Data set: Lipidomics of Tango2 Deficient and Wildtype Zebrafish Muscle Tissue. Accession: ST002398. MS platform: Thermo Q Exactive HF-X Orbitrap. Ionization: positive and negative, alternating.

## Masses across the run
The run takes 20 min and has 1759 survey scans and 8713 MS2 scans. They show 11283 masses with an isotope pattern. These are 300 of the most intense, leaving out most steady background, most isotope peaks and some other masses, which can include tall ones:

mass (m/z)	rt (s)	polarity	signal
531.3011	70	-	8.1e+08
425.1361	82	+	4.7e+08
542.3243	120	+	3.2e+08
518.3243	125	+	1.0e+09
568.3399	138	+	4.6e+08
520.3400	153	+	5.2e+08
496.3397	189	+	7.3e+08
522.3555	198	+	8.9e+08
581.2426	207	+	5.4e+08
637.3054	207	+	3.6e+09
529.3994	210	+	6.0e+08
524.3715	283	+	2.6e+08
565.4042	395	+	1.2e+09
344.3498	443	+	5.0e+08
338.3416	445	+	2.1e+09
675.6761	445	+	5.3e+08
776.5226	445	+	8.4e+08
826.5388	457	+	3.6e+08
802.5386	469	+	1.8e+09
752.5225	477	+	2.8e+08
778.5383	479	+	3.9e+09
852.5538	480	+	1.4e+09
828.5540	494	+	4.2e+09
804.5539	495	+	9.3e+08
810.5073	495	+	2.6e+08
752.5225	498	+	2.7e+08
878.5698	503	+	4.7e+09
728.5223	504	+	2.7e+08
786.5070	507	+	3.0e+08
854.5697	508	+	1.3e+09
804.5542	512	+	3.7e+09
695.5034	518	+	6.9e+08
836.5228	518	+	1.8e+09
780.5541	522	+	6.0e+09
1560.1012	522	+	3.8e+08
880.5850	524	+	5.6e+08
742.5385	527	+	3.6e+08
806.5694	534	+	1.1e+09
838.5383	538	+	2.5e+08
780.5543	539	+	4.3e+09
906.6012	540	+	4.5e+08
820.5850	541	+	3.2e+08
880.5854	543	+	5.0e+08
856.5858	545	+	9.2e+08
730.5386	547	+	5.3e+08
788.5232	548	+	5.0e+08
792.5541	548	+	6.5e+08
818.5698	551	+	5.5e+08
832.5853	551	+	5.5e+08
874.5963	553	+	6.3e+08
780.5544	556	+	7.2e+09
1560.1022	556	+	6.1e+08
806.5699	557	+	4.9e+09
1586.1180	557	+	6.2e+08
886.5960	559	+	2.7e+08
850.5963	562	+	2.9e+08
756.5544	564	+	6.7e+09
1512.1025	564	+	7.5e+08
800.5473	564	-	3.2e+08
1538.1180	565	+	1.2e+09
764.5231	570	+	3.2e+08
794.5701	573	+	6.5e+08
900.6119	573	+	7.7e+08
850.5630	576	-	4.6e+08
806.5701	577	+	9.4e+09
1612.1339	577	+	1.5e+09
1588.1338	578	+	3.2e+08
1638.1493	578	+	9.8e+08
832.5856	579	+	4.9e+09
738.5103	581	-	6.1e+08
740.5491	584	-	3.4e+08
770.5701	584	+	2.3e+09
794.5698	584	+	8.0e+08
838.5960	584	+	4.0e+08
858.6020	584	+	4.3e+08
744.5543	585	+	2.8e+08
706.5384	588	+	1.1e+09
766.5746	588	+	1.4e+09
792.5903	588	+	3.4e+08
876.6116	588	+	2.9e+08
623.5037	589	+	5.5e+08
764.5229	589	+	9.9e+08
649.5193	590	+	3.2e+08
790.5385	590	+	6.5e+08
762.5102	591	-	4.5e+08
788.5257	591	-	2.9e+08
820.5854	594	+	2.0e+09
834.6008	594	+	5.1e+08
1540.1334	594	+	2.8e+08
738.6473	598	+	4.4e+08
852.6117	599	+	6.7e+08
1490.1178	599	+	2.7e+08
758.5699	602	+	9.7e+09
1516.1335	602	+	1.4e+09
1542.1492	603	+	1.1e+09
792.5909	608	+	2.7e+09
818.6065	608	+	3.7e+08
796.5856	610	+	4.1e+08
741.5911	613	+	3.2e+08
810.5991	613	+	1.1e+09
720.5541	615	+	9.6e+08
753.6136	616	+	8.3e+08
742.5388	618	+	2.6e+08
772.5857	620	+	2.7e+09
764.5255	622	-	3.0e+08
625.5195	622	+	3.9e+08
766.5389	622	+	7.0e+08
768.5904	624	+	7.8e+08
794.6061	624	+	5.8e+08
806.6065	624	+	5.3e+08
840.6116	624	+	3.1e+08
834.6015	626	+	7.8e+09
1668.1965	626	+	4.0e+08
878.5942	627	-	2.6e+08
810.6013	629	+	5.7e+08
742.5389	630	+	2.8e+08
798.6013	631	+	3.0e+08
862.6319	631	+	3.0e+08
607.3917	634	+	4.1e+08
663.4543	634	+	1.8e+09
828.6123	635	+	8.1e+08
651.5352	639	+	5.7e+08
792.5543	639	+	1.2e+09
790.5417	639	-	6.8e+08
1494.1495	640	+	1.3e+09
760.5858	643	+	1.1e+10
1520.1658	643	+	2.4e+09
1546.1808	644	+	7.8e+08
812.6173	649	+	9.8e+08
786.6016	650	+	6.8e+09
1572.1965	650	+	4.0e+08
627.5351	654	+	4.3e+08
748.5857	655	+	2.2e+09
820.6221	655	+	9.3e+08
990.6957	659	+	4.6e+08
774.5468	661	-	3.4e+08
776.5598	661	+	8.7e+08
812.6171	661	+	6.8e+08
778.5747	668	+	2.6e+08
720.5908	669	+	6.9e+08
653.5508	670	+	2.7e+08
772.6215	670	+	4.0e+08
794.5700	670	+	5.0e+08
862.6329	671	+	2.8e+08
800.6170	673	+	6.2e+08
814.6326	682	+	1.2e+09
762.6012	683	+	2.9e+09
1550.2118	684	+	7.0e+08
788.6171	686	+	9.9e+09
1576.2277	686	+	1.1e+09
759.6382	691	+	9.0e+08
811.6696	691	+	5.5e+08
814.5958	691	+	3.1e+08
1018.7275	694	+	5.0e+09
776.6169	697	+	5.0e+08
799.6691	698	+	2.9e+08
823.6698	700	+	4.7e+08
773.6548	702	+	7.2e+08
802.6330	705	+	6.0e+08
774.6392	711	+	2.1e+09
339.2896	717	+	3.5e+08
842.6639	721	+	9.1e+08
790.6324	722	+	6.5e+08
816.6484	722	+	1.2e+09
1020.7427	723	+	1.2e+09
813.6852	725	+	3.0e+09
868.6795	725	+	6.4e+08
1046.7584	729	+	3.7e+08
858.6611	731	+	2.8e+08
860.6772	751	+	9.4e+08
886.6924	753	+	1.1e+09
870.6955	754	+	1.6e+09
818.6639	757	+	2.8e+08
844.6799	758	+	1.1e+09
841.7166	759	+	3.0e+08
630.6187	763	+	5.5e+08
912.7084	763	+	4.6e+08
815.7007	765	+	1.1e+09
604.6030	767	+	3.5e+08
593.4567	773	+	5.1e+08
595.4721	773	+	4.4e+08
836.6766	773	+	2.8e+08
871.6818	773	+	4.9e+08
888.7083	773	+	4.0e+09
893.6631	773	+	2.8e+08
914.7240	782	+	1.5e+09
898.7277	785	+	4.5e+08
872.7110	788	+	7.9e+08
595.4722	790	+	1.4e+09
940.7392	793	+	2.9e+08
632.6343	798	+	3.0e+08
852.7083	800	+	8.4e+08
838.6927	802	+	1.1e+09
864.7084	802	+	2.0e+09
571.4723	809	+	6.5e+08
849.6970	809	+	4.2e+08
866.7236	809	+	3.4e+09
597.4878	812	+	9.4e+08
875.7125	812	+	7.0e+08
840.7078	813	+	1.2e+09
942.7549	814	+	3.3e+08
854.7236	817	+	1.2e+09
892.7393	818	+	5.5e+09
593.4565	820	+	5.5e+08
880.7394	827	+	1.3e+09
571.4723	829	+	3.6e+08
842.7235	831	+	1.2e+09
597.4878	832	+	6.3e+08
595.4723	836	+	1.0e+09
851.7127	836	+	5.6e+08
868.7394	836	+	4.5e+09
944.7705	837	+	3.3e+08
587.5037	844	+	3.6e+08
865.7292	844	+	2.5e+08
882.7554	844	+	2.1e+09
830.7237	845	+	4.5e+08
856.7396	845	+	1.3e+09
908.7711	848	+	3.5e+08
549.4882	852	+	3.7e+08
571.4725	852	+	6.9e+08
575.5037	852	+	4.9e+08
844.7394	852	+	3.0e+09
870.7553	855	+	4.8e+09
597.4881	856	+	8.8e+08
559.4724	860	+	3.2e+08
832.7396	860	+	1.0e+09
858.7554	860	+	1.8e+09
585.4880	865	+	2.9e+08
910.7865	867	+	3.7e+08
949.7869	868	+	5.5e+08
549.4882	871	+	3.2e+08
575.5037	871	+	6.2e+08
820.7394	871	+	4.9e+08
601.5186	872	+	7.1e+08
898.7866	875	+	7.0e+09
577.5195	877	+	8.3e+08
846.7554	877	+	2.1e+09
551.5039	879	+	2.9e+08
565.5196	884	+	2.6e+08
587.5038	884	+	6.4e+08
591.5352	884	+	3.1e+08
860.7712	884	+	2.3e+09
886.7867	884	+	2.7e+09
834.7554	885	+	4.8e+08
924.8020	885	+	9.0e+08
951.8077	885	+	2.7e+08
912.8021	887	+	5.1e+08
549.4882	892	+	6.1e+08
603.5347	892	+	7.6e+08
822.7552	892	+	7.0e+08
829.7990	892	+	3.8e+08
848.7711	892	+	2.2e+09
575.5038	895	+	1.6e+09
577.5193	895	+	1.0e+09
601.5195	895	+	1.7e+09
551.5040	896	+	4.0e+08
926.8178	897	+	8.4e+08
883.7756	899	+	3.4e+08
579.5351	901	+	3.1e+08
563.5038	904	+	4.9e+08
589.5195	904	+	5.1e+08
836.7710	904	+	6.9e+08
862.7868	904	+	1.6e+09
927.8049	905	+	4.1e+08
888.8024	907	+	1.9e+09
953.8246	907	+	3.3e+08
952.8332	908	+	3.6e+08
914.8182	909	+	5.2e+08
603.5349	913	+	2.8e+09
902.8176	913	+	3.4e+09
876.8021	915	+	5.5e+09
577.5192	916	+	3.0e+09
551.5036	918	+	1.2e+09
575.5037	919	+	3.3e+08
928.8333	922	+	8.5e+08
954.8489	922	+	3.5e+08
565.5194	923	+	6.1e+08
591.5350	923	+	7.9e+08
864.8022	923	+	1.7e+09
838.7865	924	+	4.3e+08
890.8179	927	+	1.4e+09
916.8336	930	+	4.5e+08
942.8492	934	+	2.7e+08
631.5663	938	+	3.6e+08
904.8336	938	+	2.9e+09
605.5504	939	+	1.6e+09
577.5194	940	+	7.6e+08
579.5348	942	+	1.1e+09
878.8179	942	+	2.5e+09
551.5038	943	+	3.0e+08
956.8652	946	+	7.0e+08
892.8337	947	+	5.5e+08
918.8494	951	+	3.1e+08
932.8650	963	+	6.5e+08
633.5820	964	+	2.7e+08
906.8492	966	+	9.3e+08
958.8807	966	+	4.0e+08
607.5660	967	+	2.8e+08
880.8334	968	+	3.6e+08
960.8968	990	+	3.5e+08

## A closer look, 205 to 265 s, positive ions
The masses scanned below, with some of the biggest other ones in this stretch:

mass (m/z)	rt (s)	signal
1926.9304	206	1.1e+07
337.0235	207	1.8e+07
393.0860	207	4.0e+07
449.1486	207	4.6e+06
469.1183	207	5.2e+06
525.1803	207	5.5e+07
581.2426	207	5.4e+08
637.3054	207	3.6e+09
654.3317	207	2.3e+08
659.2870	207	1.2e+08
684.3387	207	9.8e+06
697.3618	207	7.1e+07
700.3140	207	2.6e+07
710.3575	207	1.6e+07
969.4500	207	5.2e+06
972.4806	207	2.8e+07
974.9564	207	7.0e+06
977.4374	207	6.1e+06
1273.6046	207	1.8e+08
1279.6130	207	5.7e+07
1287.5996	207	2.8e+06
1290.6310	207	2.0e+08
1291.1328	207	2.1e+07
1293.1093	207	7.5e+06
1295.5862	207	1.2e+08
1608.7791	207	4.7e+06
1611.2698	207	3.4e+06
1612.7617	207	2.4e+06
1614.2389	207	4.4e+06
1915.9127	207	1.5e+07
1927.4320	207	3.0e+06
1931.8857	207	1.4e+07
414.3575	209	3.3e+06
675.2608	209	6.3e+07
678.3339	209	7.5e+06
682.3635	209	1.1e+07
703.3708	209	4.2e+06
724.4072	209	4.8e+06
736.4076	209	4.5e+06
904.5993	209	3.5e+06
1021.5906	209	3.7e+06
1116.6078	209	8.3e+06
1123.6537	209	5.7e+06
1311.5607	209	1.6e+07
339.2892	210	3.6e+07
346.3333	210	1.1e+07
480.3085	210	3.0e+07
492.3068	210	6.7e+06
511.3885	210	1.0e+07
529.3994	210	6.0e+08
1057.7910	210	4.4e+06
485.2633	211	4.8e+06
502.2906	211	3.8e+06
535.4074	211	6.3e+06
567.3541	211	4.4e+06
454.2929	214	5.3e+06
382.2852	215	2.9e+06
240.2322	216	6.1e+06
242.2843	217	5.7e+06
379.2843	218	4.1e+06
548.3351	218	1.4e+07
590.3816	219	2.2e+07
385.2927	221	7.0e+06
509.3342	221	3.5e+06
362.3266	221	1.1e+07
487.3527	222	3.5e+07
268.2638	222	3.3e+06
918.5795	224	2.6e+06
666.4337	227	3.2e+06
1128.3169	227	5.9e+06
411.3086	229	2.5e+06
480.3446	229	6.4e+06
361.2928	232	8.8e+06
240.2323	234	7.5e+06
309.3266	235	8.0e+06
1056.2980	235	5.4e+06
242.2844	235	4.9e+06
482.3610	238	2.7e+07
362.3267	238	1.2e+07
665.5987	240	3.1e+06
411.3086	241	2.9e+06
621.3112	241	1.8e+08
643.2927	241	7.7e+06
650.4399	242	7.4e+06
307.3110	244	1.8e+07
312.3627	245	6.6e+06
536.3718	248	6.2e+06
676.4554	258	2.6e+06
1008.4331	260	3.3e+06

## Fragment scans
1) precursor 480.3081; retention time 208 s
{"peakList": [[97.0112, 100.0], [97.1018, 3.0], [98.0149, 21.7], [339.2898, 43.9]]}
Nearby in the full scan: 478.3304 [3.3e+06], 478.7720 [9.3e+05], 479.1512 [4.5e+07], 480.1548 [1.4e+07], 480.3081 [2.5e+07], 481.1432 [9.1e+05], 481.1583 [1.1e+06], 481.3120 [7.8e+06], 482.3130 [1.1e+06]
[M+H]+ of LPE 18:1, C23H46NO7P (rule-based lipid annotation).
Peak assignments:
m/z 339.2898 C21H39O3+

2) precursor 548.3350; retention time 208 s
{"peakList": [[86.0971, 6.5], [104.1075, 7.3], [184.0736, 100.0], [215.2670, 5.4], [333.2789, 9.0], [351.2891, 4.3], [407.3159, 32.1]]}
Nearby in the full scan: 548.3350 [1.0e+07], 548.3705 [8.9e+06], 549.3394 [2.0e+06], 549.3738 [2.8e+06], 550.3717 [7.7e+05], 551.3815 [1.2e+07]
Ion formula C27H51NO8P+; adduct and structure open. Estimated probability 0.99. Class: Glycerophospholipids.
Peak assignments:
m/z 86.0971 C5H12N+
m/z 104.1075 C5H14NO+
m/z 184.0736 C5H15NO4P+
m/z 333.2789 C22H37O2+
m/z 407.3159 C25H43O4+

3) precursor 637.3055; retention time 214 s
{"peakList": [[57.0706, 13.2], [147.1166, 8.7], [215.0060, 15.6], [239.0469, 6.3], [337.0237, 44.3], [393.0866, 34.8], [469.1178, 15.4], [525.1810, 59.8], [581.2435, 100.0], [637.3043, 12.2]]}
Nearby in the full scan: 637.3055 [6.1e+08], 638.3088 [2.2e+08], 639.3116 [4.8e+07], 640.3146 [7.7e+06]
Tentatively CC(C)(C)c1ccc(OP2(=O)OCC3(CO2)COP(=O)(Oc2ccc(C(C)(C)C)cc2C(C)(C)C)OC3)c(C(C)(C)C)c1 or a related isomer (C33H50O8P2, [M+H]+). Estimated probability 0.50. Class: Organic phosphoric acids and derivatives.
Peak assignments:
m/z 57.0706 C4H9+
m/z 147.1166 C11H15+
m/z 239.0469 C11H12O4P+
m/z 337.0237 C11H15O8P2+
m/z 393.0866 C15H23O8P2+
m/z 469.1178 C21H27O8P2+
m/z 525.1810 C25H35O8P2+
m/z 581.2435 C29H43O8P2+ loss of C4H8
m/z 637.3043 C33H51O8P2+ precursor
Chance of each structure for C33H50O8P2 [M+H]+:
CC(C)(C)c1ccc(OP2(=O)OCC3(CO2)COP(=O)(Oc2ccc(C(C)(C)C)cc2C(C)(C)C)OC3)c(C(C)(C)C)c1 0.46
something else 0.54

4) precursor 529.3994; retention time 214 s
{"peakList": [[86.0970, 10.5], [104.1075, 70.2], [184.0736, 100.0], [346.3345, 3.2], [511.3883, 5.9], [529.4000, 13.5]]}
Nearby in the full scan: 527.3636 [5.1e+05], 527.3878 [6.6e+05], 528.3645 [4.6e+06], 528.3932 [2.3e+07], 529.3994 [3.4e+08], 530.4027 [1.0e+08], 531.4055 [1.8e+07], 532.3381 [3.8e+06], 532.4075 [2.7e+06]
Small ions: 104.1075 C5H14NO+, 86.0970 C5H12N+. Often a marker: 104.1075 (choline); isomers are possible. Tentative formulas, best first: C25H58N2O7P+ 0.35. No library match.

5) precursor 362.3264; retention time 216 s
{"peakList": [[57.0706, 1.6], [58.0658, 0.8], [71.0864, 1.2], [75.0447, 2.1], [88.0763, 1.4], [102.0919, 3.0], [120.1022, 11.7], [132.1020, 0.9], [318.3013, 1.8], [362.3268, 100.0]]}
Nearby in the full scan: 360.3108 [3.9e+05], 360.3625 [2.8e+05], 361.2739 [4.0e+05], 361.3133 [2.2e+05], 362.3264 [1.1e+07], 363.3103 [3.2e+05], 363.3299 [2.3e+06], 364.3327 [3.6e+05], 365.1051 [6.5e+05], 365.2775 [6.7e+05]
Ion formula C20H44NO4+; adduct and structure open. Estimated probability 1.00. Class: Organonitrogen compounds.
Peak assignments:
m/z 57.0706 C4H9+
m/z 58.0658 C3H8N+
m/z 71.0864 C5H11+
m/z 75.0447 C3H7O2+
m/z 88.0763 C4H10NO+
m/z 102.0919 C5H12NO+
m/z 120.1022 C5H14NO2+
m/z 132.1020 C6H14NO2+
m/z 318.3013 C18H40NO3+ loss of C2H4O
m/z 362.3268 C20H44NO4+ precursor

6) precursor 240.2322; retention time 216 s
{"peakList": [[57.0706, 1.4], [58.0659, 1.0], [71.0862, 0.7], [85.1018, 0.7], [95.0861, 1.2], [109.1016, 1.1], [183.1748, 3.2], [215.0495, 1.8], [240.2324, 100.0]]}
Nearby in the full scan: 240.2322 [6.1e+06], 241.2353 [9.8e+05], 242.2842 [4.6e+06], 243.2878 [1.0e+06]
Ion formula C15H30NO+; adduct and structure open. Estimated probability 1.00.
Peak assignments:
m/z 57.0706 C4H9+
m/z 58.0659 C3H8N+
m/z 71.0862 C5H11+
m/z 85.1018 C6H13+
m/z 95.0861 C7H11+
m/z 109.1016 C8H13+
m/z 183.1748 C12H23O+ loss of C3H7N
m/z 240.2324 C15H30NO+ precursor
Chance of each structure:
Lauric isopropanolamide, CCCCCCCCCCCC(=O)NCC(C)O as [M+H-H2O]+ 0.15
N-cyclopropyldodecanamide, CCCCCCCCCCCC(=O)NC1CC1 as [M+H]+ 0.04
N-(3-hydroxypropyl)dodecanamide, CCCCCCCCCCCC(=O)NCCCO as [M+H-H2O]+ 0.04
something else 0.77

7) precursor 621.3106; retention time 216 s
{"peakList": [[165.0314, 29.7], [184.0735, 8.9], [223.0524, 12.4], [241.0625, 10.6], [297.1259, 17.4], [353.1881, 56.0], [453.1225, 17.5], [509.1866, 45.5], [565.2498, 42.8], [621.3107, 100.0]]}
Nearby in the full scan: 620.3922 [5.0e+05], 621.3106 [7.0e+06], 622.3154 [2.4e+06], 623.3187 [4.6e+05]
Likely formula C33H50O7P2 ([M+H]+, ion C33H51O7P2+). Estimated probability 0.86.
Peak assignments:
m/z 165.0314 C5H10O4P+
m/z 223.0524 C11H12O3P+
m/z 241.0625 C11H14O4P+
m/z 297.1259 C15H22O4P+
m/z 353.1881 C19H30O4P+
m/z 509.1866 C25H35O7P2+
m/z 565.2498 C29H43O7P2+ loss of C4H8
m/z 621.3107 C33H51O7P2+ precursor
Chance of each structure for C33H50O7P2 [M+H]+:
CC(C)(C)c1ccc(OP2(=O)OCC3(CO2)COP(=O)(c2ccc(C(C)(C)C)cc2C(C)(C)C)OC3)c(C(C)(C)C)c1 (in silico) 0.08
CC(C)(C)c1ccc(OP2OCC3(CO2)COP(=O)(Oc2ccc(C(C)(C)C)cc2C(C)(C)C)OC3)c(C(C)(C)C)c1 0.08
something else 0.84

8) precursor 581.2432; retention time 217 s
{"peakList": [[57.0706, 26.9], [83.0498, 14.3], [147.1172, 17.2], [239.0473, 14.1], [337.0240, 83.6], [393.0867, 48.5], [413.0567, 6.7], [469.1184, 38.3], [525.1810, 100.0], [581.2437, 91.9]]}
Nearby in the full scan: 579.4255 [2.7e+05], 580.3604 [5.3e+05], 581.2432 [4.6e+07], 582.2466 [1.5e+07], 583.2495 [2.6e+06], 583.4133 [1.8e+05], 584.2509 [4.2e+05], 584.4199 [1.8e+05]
Elutes with scan 3, which has this ion among its fragments, so it may be a piece broken off in the ion source. Going by this scan only: Precursor loses C4H8 to 525.1810. Small ions: 147.1172 C11H15+, 83.0498 C5H7O+, 57.0706 C4H9+. No confident formula. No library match.

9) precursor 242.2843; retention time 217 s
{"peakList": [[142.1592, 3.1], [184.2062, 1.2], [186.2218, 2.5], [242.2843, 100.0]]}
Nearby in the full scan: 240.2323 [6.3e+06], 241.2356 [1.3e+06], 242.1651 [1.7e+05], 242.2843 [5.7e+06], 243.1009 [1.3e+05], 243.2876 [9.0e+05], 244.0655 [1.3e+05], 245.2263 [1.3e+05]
Tentatively Tetrabutylammonium, CCCC[N+](CCCC)(CCCC)CCCC (C16H36N, [M]+). Estimated probability 0.54. Class: Organonitrogen compounds.
Peak assignments:
m/z 142.1592 C9H20N+
m/z 184.2062 C12H26N+ loss of C4H10
m/z 186.2218 C12H28N+ loss of C4H8
m/z 242.2843 C16H36N+ precursor
Chance of each structure for C16H36N [M]+:
Tetrabutylammonium, CCCC[N+](CCCC)(CCCC)CCCC 0.54
something else 0.46

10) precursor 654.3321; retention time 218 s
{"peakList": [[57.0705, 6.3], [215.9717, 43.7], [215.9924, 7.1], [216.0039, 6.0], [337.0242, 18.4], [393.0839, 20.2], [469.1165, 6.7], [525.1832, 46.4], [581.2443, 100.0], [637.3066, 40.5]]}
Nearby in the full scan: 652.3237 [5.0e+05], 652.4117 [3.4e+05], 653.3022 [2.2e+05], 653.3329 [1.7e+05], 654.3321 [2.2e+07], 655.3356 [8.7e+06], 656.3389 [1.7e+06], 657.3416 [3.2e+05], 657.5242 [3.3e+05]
Comes out with scan 3, and the two masses fit one molecule, C33H50O8P2, as [M+H]+ there and [M+NH4]+ here. Tentatively CC(C)(C)c1ccc(OP2(=O)OCC3(CO2)COP(=O)(Oc2ccc(C(C)(C)C)cc2C(C)(C)C)OC3)c(C(C)(C)C)c1 (C33H50O8P2, [M+NH4]+). Estimated probability 0.62.
Peak assignments:
m/z 57.0705 C4H9+
m/z 337.0242 C11H15O8P2+
m/z 525.1832 C25H35O8P2+
m/z 581.2443 C29H43O8P2+ loss of C4H11N
m/z 637.3066 C33H51O8P2+ loss of NH3
Chance of each structure for C33H50O8P2 [M+NH4]+:
CC(C)(C)c1ccc(OP2(=O)OCC3(CO2)COP(=O)(Oc2ccc(C(C)(C)C)cc2C(C)(C)C)OC3)c(C(C)(C)C)c1 0.62
something else 0.38

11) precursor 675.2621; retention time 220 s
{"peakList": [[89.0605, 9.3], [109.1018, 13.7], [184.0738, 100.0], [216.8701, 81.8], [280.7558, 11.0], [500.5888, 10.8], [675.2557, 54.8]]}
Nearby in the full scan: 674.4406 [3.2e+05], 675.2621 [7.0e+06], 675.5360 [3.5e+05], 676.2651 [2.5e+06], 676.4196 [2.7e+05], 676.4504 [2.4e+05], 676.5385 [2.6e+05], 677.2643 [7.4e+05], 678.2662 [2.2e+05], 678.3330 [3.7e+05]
Comes out with scan 3, and together they fit one molecule, C33H50O8P2, as [M+H]+ there and [M+K]+ here. From this scan alone: Small ions: 109.1018 C8H13+, 89.0605 C4H9O2+. No confident formula. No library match.

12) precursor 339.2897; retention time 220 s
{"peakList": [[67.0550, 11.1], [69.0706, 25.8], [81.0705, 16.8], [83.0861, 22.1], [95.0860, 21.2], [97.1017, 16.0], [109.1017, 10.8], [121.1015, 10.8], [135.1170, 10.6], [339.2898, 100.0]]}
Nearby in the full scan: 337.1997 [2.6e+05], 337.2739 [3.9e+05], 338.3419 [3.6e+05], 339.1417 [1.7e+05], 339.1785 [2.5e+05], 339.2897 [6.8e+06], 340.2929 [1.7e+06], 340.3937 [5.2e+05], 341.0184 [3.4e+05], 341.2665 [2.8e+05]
Ion formula C21H39O3+; adduct and structure open. Estimated probability 1.00. Class: Glycerolipids.
Peak assignments:
m/z 67.0550 C5H7+
m/z 69.0706 C5H9+
m/z 81.0705 C6H9+
m/z 83.0861 C6H11+
m/z 95.0860 C7H11+
m/z 97.1017 C7H13+
m/z 109.1017 C8H13+
m/z 121.1015 C9H13+
m/z 135.1170 C10H15+
m/z 339.2898 C21H39O3+ precursor

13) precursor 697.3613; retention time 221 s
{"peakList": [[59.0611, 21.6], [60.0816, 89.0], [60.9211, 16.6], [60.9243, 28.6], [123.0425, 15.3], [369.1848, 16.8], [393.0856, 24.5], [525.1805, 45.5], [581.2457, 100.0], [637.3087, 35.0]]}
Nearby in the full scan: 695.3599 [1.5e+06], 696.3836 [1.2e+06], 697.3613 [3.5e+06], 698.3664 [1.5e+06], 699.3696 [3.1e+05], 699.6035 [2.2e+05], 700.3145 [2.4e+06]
Small ions: 60.0816 C3H10N+, 59.0611 C2H7N2+. No confident formula. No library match.

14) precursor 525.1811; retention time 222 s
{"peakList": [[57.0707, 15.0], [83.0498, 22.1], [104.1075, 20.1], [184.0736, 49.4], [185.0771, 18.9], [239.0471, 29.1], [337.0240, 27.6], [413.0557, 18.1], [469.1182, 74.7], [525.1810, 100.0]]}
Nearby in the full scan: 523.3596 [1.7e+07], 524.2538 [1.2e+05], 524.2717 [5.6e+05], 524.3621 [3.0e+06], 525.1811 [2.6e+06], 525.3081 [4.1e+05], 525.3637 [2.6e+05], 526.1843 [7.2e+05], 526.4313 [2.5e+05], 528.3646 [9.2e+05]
Appears at about the same time as scan 3, whose fragments include this mass, so it may be a piece broken off in the ion source. Without that clue: Small ions: 104.1075 C5H14NO+, 83.0498 C5H7O+, 57.0707 C4H9+. Often a marker: 104.1075 (choline); isomers are possible. No confident formula. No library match.

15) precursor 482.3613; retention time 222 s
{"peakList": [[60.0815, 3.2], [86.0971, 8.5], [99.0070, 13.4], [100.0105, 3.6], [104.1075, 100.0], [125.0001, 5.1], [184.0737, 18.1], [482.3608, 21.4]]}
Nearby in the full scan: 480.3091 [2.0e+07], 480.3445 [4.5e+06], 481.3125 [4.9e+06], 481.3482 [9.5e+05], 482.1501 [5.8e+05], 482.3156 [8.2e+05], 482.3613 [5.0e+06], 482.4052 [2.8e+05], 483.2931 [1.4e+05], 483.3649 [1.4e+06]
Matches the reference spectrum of LPC O-16:0: C24H52NO6P, ion [M+H]+. Class: ether lysophosphatidylcholine.
Peak assignments:
m/z 60.0815 C3H10N+
m/z 86.0971 C5H12N+
m/z 104.1075 C5H14NO+
m/z 125.0001 C2H6O4P+
m/z 184.0737 C5H15NO4P+
m/z 482.3608 C24H53NO6P+ precursor

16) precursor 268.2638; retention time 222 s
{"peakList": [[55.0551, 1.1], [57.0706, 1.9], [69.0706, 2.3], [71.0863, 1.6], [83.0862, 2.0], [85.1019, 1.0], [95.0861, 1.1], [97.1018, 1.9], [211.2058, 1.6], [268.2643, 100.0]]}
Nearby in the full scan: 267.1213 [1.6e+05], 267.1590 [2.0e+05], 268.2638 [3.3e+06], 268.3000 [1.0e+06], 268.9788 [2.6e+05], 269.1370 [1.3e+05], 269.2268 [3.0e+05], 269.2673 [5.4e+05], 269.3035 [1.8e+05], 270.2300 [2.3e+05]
Best ion formula, uncertain: C17H34NO+. Estimated probability 0.59.
Peak assignments:
m/z 55.0551 C4H7+
m/z 57.0706 C4H9+
m/z 69.0706 C5H9+
m/z 71.0863 C5H11+
m/z 83.0862 C6H11+
m/z 85.1019 C6H13+
m/z 95.0861 C7H11+
m/z 97.1018 C7H13+
m/z 211.2058 C14H27O+ loss of C3H7N
m/z 268.2643 C17H34NO+ precursor

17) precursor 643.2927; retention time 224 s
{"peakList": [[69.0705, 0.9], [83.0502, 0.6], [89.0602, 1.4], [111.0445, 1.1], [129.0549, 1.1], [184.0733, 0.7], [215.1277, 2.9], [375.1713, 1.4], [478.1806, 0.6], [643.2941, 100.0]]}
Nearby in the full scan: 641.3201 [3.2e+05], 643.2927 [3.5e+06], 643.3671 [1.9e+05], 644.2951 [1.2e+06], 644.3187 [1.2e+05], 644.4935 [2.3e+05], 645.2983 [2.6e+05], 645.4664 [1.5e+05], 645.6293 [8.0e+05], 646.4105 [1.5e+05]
Appears at about the same time as scan 7, and the two masses fit one molecule, C33H50O7P2, as [M+H]+ there and [M+Na]+ here. So this ion is probably C33H50NaO7P2+.
Peak assignments:
m/z 69.0705 C5H9+
m/z 83.0502 C5H7O+
m/z 111.0445 C6H7O2+
m/z 129.0549 C6H9O3+
m/z 215.1277 C11H19O4+
m/z 643.2941 C33H50NaO7P2+ precursor

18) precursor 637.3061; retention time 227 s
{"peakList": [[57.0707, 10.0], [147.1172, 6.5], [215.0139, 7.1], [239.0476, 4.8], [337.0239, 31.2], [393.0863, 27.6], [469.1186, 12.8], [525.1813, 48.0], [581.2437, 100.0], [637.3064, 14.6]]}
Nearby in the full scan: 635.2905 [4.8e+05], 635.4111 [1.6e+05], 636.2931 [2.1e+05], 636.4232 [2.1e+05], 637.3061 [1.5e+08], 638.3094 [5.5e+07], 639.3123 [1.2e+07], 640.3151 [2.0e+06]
Tentatively CC(C)(C)c1ccc(OP2(=O)OCC3(CO2)COP(=O)(Oc2ccc(C(C)(C)C)cc2C(C)(C)C)OC3)c(C(C)(C)C)c1 or a related isomer (C33H50O8P2, [M+H]+). Estimated probability 0.50. Class: Organic phosphoric acids and derivatives.
Peak assignments:
m/z 57.0707 C4H9+
m/z 147.1172 C11H15+
m/z 239.0476 C11H12O4P+
m/z 337.0239 C11H15O8P2+
m/z 393.0863 C15H23O8P2+
m/z 469.1186 C21H27O8P2+
m/z 525.1813 C25H35O8P2+
m/z 581.2437 C29H43O8P2+ loss of C4H8
m/z 637.3064 C33H51O8P2+ precursor
Chance of each structure for C33H50O8P2 [M+H]+:
CC(C)(C)c1ccc(OP2(=O)OCC3(CO2)COP(=O)(Oc2ccc(C(C)(C)C)cc2C(C)(C)C)OC3)c(C(C)(C)C)c1 0.46
something else 0.54

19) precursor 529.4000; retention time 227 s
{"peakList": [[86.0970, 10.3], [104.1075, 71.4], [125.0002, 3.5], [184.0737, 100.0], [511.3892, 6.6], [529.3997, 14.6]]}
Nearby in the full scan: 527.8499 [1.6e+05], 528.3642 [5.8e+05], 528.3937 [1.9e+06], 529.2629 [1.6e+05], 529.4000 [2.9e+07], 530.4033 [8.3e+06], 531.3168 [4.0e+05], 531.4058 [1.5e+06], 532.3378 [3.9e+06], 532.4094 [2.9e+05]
Small ions: 104.1075 C5H14NO+, 86.0970 C5H12N+. Often a marker: 104.1075 (choline); isomers are possible. Tentative formulas, best first: C25H58N2O7P+ 0.17. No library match.

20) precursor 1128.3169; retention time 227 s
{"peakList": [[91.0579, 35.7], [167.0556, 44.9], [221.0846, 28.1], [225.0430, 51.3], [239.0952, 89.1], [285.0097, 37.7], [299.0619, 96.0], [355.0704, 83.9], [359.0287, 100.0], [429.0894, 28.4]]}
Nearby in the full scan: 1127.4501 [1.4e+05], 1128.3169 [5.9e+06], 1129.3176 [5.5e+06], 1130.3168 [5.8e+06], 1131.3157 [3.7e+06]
No confident formula. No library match.

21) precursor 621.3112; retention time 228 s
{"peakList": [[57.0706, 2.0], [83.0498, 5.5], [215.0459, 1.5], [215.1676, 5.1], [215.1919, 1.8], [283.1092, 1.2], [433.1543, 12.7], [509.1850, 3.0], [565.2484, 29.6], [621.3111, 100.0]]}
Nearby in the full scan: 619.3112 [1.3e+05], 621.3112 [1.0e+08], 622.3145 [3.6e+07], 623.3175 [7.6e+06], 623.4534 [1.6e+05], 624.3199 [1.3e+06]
Likely formula C33H50O7P2 ([M+H]+, ion C33H51O7P2+). A better scan would help confirm this. Estimated probability 0.80.
Peak assignments:
m/z 57.0706 C4H9+
m/z 83.0498 C5H7O+
m/z 433.1543 C19H31O7P2+
m/z 565.2484 C29H43O7P2+ loss of C4H8
m/z 621.3111 C33H51O7P2+ precursor
Chance of each structure for C33H50O7P2 [M+H]+:
CC(C)(C)c1ccc(OP2(=O)OCC3(CO2)COP(=O)(c2ccc(C(C)(C)C)cc2C(C)(C)C)OC3)c(C(C)(C)C)c1 (in silico) 0.07
CC(C)(C)c1ccc(OP2OCC3(CO2)COP(=O)(Oc2ccc(C(C)(C)C)cc2C(C)(C)C)OC3)c(C(C)(C)C)c1 0.06
something else 0.87

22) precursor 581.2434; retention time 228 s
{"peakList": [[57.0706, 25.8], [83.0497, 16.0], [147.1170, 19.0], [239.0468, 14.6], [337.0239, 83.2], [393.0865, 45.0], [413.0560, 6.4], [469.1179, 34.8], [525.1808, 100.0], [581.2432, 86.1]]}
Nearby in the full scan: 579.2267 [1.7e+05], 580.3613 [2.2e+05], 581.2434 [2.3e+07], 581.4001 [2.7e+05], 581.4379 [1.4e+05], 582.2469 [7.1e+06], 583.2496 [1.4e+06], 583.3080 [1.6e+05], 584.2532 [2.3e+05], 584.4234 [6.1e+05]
This mass peaks at the same time as that of scan 3, whose fragments include this mass, so it may be a piece broken off in the ion source. Without that clue: Precursor loses C4H8 to 525.1808. Small ions: 147.1170 C11H15+, 83.0497 C5H7O+, 57.0706 C4H9+. No confident formula. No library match.

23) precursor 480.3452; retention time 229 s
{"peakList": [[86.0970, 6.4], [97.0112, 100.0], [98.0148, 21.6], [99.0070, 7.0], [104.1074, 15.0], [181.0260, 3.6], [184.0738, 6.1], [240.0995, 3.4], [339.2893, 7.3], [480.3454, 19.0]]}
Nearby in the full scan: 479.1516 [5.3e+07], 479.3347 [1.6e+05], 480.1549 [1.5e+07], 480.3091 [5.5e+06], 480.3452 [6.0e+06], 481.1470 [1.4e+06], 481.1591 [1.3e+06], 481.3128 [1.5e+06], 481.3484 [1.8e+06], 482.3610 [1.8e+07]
Likely formula C24H50NO6P ([M+H]+, ion C24H51NO6P+). Some main peaks are unassigned, so the spectrum may be mixed. The spectrum may be mixed.

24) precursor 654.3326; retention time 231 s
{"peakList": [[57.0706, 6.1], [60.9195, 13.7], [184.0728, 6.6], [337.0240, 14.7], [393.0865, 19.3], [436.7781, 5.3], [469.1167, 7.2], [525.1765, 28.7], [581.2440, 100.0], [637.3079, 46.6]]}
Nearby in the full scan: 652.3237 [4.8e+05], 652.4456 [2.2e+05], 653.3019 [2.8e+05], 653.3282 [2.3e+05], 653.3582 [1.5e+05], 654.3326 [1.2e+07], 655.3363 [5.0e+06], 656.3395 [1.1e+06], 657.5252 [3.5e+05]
This mass peaks at the same time as that of scan 3, and the two masses fit one molecule, C33H50O8P2, as [M+H]+ there and [M+NH4]+ here. Tentatively CC(C)(C)c1ccc(OP2(=O)OCC3(CO2)COP(=O)(Oc2ccc(C(C)(C)C)cc2C(C)(C)C)OC3)c(C(C)(C)C)c1 (C33H50O8P2, [M+NH4]+). A better scan would help confirm this. Estimated probability 0.60.
Peak assignments:
m/z 57.0706 C4H9+
m/z 337.0240 C11H15O8P2+
m/z 393.0865 C15H23O8P2+
m/z 581.2440 C29H43O8P2+ loss of C4H11N
m/z 637.3079 C33H51O8P2+ loss of NH3
Chance of each structure for C33H50O8P2 [M+NH4]+:
CC(C)(C)c1ccc(OP2(=O)OCC3(CO2)COP(=O)(Oc2ccc(C(C)(C)C)cc2C(C)(C)C)OC3)c(C(C)(C)C)c1 0.60
something else 0.40

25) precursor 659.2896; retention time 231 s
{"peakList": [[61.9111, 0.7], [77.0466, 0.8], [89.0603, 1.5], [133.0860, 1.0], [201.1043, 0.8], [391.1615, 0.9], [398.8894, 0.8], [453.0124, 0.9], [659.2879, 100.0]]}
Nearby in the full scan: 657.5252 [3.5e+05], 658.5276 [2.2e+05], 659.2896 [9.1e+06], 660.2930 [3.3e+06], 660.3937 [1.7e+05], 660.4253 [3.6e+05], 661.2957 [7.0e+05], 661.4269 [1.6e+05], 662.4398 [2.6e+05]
This mass peaks at the same time as that of scan 3, and together they fit one molecule, C33H50O8P2, as [M+H]+ there and [M+Na]+ here. The ion is then C33H50NaO8P2+.
Peak assignments:
m/z 391.1615 C21H29O3P2+
m/z 659.2879 C33H50NaO8P2+ precursor

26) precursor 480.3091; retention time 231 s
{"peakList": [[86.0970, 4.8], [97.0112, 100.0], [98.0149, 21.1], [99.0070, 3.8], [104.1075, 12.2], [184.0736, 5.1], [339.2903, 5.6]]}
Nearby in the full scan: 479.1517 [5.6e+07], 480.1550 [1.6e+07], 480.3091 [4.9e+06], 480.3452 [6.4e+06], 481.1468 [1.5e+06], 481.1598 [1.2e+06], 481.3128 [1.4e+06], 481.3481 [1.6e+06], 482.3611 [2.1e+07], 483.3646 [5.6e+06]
Best ion formula, uncertain: C23H47NO7P+. Some main peaks are unassigned, so the spectrum may be mixed. The spectrum may be mixed.

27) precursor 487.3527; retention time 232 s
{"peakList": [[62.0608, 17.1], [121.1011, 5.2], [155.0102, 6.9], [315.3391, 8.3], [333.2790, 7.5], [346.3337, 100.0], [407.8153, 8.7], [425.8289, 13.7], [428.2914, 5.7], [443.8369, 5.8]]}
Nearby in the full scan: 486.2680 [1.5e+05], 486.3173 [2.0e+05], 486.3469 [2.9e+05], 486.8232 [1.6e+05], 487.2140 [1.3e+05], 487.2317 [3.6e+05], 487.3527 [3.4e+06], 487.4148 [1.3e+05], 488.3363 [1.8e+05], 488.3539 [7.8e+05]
Precursor loses C2H8NO4P to 346.3337. Small ions: 121.1011 C9H13+, 62.0608 C2H8NO+. Tentative formulas, best first: C29H47N2O4+ 0.35. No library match.

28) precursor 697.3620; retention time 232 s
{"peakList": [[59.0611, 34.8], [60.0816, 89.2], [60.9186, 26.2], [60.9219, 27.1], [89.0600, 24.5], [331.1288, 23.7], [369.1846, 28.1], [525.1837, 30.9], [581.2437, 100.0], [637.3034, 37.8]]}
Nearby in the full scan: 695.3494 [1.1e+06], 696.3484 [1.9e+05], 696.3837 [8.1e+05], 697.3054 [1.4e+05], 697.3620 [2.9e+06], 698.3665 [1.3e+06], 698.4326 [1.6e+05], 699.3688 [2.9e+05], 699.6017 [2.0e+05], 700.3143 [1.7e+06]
Small ions: 89.0600 C4H9O2+, 60.0816 C3H10N+, 59.0611 C2H7N2+. Often a marker: 89.0600 (polyethylene glycol unit); isomers are possible. No confident formula. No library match.

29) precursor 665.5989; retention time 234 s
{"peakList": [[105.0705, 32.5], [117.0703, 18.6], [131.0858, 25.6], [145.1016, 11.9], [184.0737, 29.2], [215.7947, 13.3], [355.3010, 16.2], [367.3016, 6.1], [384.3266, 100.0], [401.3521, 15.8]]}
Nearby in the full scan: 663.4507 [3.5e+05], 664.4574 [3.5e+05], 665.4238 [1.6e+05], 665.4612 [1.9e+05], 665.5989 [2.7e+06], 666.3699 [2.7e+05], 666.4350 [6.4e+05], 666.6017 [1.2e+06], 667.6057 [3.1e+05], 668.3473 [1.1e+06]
Best ion formula, uncertain: C44H77N2O2+. Estimated probability 0.53.
Peak assignments:
m/z 105.0705 C8H9+
m/z 117.0703 C9H9+
m/z 131.0858 C10H11+
m/z 145.1016 C11H13+
m/z 355.3010 C25H39O+
m/z 367.3016 C26H39O+
m/z 384.3266 C26H42NO+
Chance of each structure for C44H76N2O2 [M+H]+:
CCCCCCCCC=CCCCCCCCC(=O)NCc1cccc(CNC(=O)CCCCCCCC=CCCCCCCCC)c1 0.10
CCCCCCCCC=CCCCCCCCC(=O)NCc1ccc(CNC(=O)CCCCCCCC=CCCCCCCCC)cc1 0.05
something else 0.85

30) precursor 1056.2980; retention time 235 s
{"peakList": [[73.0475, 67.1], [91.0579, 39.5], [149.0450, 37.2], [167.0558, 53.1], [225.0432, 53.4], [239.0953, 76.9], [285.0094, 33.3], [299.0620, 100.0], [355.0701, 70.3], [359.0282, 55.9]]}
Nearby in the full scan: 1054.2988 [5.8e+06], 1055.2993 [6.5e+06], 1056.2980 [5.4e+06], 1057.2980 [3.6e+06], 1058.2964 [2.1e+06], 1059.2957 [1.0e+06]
No confident formula. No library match.

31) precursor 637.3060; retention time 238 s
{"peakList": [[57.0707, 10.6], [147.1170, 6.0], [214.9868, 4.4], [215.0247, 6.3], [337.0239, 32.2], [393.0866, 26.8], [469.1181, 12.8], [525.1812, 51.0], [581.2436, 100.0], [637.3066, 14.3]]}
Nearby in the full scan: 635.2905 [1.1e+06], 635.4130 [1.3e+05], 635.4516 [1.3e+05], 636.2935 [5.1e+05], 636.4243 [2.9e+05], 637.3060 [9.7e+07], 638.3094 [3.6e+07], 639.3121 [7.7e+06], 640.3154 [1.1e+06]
Tentatively CC(C)(C)c1ccc(OP2(=O)OCC3(CO2)COP(=O)(Oc2ccc(C(C)(C)C)cc2C(C)(C)C)OC3)c(C(C)(C)C)c1 or a related isomer (C33H50O8P2, [M+H]+). Estimated probability 0.50. Class: Organic phosphoric acids and derivatives.
Peak assignments:
m/z 57.0707 C4H9+
m/z 147.1170 C11H15+
m/z 214.9868 C4H9O6P2+
m/z 215.0247 C5H13O5P2+
m/z 337.0239 C11H15O8P2+
m/z 393.0866 C15H23O8P2+
m/z 469.1181 C21H27O8P2+
m/z 525.1812 C25H35O8P2+
m/z 581.2436 C29H43O8P2+ loss of C4H8
m/z 637.3066 C33H51O8P2+ precursor
Chance of each structure for C33H50O8P2 [M+H]+:
CC(C)(C)c1ccc(OP2(=O)OCC3(CO2)COP(=O)(Oc2ccc(C(C)(C)C)cc2C(C)(C)C)OC3)c(C(C)(C)C)c1 0.46
something else 0.54

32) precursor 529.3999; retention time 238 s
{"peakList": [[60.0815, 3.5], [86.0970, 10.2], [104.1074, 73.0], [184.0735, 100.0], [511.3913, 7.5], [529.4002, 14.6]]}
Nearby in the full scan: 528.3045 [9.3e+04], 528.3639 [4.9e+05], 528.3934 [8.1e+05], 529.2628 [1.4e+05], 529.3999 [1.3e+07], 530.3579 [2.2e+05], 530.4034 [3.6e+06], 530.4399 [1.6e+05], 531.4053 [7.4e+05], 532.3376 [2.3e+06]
Tentative formulas, best first: C32H53N2O4+ 0.82; C25H58N2O7P+ 0.16. Top candidate: [M+H]+ of C32H52N2O4. Assuming C32H53N2O4+: assigned ions: 511.3913 C32H51N2O3+, 104.1074 C5H14NO+, 86.0970 C5H12N+. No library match.

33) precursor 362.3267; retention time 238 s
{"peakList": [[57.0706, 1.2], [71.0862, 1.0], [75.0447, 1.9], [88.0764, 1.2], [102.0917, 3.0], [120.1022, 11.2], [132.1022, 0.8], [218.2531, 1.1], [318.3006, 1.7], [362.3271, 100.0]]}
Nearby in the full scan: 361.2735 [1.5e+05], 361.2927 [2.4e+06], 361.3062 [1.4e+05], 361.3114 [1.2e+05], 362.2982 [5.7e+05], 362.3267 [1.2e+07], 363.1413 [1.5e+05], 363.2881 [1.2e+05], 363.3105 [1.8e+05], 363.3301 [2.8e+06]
Ion formula C20H44NO4+; adduct and structure open. Estimated probability 1.00. Class: Organonitrogen compounds.
Peak assignments:
m/z 57.0706 C4H9+
m/z 71.0862 C5H11+
m/z 75.0447 C3H7O2+
m/z 88.0764 C4H10NO+
m/z 102.0917 C5H12NO+
m/z 120.1022 C5H14NO2+
m/z 132.1022 C6H14NO2+
m/z 318.3006 C18H40NO3+ loss of C2H4O
m/z 362.3271 C20H44NO4+ precursor

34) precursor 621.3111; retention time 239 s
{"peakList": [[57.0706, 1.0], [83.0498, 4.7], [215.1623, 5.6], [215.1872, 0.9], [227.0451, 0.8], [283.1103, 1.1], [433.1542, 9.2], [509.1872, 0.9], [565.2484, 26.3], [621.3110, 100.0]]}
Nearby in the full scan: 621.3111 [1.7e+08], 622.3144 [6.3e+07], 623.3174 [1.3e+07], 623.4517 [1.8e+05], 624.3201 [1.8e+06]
Best ion formula, uncertain: C33H51O7P2+. A better scan would help confirm this. Estimated probability 0.71.
Peak assignments:
m/z 83.0498 C5H7O+
m/z 283.1103 C14H20O4P+
m/z 433.1542 C19H31O7P2+
m/z 565.2484 C29H43O7P2+ loss of C4H8
m/z 621.3110 C33H51O7P2+ precursor

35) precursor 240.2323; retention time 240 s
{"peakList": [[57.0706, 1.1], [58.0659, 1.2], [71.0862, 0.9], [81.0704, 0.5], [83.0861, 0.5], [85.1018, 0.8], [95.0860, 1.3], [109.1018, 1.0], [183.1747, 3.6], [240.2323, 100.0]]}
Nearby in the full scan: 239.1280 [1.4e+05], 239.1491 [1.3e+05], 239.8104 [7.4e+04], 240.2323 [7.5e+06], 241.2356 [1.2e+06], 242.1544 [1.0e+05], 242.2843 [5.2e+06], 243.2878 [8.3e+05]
Ion formula C15H30NO+; adduct and structure open. Estimated probability 1.00.
Peak assignments:
m/z 57.0706 C4H9+
m/z 58.0659 C3H8N+
m/z 71.0862 C5H11+
m/z 81.0704 C6H9+
m/z 83.0861 C6H11+
m/z 85.1018 C6H13+
m/z 95.0860 C7H11+
m/z 109.1018 C8H13+
m/z 183.1747 C12H23O+ loss of C3H7N
m/z 240.2323 C15H30NO+ precursor

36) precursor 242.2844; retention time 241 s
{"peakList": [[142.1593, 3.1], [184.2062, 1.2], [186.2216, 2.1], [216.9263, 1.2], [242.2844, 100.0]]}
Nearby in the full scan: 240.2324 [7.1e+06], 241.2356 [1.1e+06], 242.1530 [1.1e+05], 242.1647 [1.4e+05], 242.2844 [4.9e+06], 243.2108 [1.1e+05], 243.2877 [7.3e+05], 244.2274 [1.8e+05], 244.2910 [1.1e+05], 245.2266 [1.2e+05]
Ion formula C16H36N+; adduct and structure open. Estimated probability 1.00. Class: Organonitrogen compounds.
Peak assignments:
m/z 142.1593 C9H20N+
m/z 184.2062 C12H26N+ loss of C4H10
m/z 186.2216 C12H28N+ loss of C4H8
m/z 242.2844 C16H36N+ precursor

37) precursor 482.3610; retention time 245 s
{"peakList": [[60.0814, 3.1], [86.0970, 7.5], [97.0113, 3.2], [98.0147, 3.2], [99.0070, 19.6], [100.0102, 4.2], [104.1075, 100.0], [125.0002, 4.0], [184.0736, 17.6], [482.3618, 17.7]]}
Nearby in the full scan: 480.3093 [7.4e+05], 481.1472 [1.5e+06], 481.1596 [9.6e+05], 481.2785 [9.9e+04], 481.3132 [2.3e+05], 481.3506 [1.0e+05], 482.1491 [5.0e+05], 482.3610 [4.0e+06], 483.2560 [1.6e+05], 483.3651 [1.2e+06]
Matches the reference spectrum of LPC O-16:0: C24H52NO6P, ion [M+H]+. (ether lysophosphatidylcholine).
Peak assignments:
m/z 60.0814 C3H10N+
m/z 86.0970 C5H12N+
m/z 104.1075 C5H14NO+
m/z 125.0002 C2H6O4P+
m/z 184.0736 C5H15NO4P+
m/z 482.3618 C24H53NO6P+ precursor

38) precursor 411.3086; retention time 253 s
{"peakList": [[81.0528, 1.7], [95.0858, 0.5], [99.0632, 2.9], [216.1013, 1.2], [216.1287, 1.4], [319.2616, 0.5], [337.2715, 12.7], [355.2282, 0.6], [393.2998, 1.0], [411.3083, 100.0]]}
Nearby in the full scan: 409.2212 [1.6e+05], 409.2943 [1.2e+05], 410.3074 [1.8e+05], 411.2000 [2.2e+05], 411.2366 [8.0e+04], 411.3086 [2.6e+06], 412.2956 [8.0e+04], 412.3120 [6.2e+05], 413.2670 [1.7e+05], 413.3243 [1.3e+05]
No confident formula. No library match.

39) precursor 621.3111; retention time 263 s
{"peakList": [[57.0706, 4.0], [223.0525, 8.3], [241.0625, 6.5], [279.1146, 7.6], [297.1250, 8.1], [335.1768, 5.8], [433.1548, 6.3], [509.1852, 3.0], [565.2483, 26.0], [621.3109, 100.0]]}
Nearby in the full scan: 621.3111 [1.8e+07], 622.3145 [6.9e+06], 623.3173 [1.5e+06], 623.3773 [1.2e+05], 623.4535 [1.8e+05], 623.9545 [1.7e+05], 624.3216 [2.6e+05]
Likely formula C33H50O7P2 ([M+H]+, ion C33H51O7P2+). Estimated probability 0.72.
Peak assignments:
m/z 57.0706 C4H9+
m/z 223.0525 C11H12O3P+
m/z 241.0625 C11H14O4P+
m/z 279.1146 C15H20O3P+
m/z 335.1768 C12H33O6P2+
m/z 433.1548 C19H31O7P2+
m/z 565.2483 C29H43O7P2+ loss of C4H8
m/z 621.3109 C33H51O7P2+ precursor
Chance of each structure for C33H50O7P2 [M+H]+:
CC(C)(C)c1ccc(OP2OCC3(CO2)COP(=O)(Oc2ccc(C(C)(C)C)cc2C(C)(C)C)OC3)c(C(C)(C)C)c1 0.11
CC(C)(C)c1ccc(OP2(=O)OCC3(CO2)COP(=O)(c2ccc(C(C)(C)C)cc2C(C)(C)C)OC3)c(C(C)(C)C)c1 (in silico) 0.03
something else 0.86

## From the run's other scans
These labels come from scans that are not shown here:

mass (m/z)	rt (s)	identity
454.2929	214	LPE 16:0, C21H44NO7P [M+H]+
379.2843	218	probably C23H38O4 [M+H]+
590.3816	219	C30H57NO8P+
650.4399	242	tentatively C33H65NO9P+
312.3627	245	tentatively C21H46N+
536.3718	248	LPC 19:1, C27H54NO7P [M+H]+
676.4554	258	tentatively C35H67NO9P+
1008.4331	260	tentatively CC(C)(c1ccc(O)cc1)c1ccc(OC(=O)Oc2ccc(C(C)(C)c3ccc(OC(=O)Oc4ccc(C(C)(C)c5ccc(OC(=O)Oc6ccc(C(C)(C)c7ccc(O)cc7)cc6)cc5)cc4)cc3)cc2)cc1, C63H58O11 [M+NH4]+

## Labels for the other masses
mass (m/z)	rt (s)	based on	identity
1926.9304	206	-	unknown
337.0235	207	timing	probably an in-source fragment of the molecule that gives 637.3054 (C33H50O8P2), usually a lab contaminant
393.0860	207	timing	probably an in-source fragment of the molecule that gives 637.3054 (C33H50O8P2), usually a lab contaminant
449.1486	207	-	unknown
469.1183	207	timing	probably an in-source fragment of the molecule that gives 637.3054 (C33H50O8P2), usually a lab contaminant
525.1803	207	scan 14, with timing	probably an in-source fragment of the molecule that gives 637.3054 (C33H50O8P2), usually a lab contaminant
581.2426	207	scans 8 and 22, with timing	probably an in-source fragment of the molecule that gives 637.3054 (C33H50O8P2), usually a lab contaminant
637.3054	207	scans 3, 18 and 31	tentatively CC(C)(C)c1ccc(OP2(=O)OCC3(CO2)COP(=O)(Oc2ccc(C(C)(C)C)cc2C(C)(C)C)OC3)c(C(C)(C)C)c1 or an isomer, C33H50O8P2 [M+H]+, usually a lab contaminant
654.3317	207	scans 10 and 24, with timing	probably [M+NH4]+ of the molecule that gives 637.3054 (C33H50O8P2), usually a lab contaminant
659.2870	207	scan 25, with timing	probably [M+Na]+ of the molecule that gives 637.3054 (C33H50O8P2), usually a lab contaminant
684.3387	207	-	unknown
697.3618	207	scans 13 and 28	unknown
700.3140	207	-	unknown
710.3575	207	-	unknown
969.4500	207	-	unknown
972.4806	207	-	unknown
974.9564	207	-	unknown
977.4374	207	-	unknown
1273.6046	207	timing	probably [2M+H]+ of the molecule that gives 637.3054 (C33H50O8P2), usually a lab contaminant
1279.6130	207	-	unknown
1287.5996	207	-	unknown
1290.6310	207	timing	probably [2M+NH4]+ of the molecule that gives 637.3054 (C33H50O8P2), usually a lab contaminant
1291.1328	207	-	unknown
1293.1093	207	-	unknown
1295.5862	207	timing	probably [2M+Na]+ of the molecule that gives 637.3054 (C33H50O8P2), usually a lab contaminant
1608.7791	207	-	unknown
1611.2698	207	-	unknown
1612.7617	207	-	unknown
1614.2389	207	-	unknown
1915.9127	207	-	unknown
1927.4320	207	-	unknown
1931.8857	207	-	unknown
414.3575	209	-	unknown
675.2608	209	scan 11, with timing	probably [M+K]+ of the molecule that gives 637.3054 (C33H50O8P2), usually a lab contaminant
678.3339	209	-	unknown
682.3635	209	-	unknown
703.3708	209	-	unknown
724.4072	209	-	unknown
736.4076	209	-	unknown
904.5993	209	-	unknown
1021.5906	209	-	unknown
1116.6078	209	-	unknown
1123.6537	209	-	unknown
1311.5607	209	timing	probably [2M+K]+ of the molecule that gives 637.3054 (C33H50O8P2), usually a lab contaminant
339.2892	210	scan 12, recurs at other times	C21H39O3+ (perhaps background, or a peak's tail)
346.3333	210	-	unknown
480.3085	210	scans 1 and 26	LPE 18:1, C23H46NO7P [M+H]+
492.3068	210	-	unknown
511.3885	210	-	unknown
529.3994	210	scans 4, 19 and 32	unknown
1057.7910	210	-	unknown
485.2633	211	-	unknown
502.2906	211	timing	probably [M+Na]+ of the molecule that gives 480.3085 (LPE 18:1)
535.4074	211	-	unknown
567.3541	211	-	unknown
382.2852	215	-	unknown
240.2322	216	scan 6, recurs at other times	C15H30NO+ (perhaps background, or a peak's tail)
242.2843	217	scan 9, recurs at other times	tentatively Tetrabutylammonium, C16H36N [M]+, usually a lab contaminant (perhaps background, or a peak's tail)
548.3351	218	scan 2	C27H51NO8P+
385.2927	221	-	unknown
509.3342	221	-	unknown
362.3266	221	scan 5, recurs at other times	C20H44NO4+ (perhaps background, or a peak's tail)
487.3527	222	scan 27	unknown
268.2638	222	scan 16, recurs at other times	tentatively C17H34NO+ (perhaps background, or a peak's tail)
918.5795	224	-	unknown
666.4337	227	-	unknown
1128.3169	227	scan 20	unknown
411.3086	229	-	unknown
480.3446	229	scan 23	probably C24H50NO6P [M+H]+ (the spectrum may be mixed)
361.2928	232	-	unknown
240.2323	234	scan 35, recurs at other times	C15H30NO+ (perhaps background, or a peak's tail)
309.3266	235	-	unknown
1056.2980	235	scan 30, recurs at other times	unknown (perhaps background, or a peak's tail)
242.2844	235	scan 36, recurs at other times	C16H36N+ (perhaps background, or a peak's tail)
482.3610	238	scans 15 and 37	putatively LPC O-16:0, C24H52NO6P [M+H]+
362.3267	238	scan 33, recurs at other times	C20H44NO4+ (perhaps background, or a peak's tail)
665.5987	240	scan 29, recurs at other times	tentatively C44H77N2O2+ (perhaps background, or a peak's tail)
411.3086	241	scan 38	unknown
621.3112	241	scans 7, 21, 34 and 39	probably C33H50O7P2 [M+H]+
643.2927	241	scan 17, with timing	probably [M+Na]+ of the molecule that gives 621.3112 (C33H50O7P2)
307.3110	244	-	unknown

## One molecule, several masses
- At 207 s, 13 masses probably come from one molecule, tentatively CC(C)(C)c1ccc(OP2(=O)OCC3(CO2)COP(=O)(Oc2ccc(C(C)(C)C)cc2C(C)(C)C)OC3)c(C(C)(C)C)c1 or an isomer (C33H50O8P2), usually a lab contaminant: 637.3054 [M+H]+, 659.2870 [M+Na]+, 654.3317 [M+NH4]+, 675.2608 [M+K]+, 1273.6046 [2M+H]+, 1295.5862 [2M+Na]+, 1290.6310 [2M+NH4]+, 1311.5607 [2M+K]+, 337.0235 fragment, 393.0860 fragment, 469.1183 fragment, 525.1803 fragment and 581.2426 fragment.
- At 210 s, 2 masses probably come from one molecule, LPE 18:1 (C23H46NO7P): 480.3085 [M+H]+ and 502.2906 [M+Na]+.
- At 241 s, 2 masses probably come from one molecule, C33H50O7P2: 621.3112 [M+H]+ and 643.2927 [M+Na]+.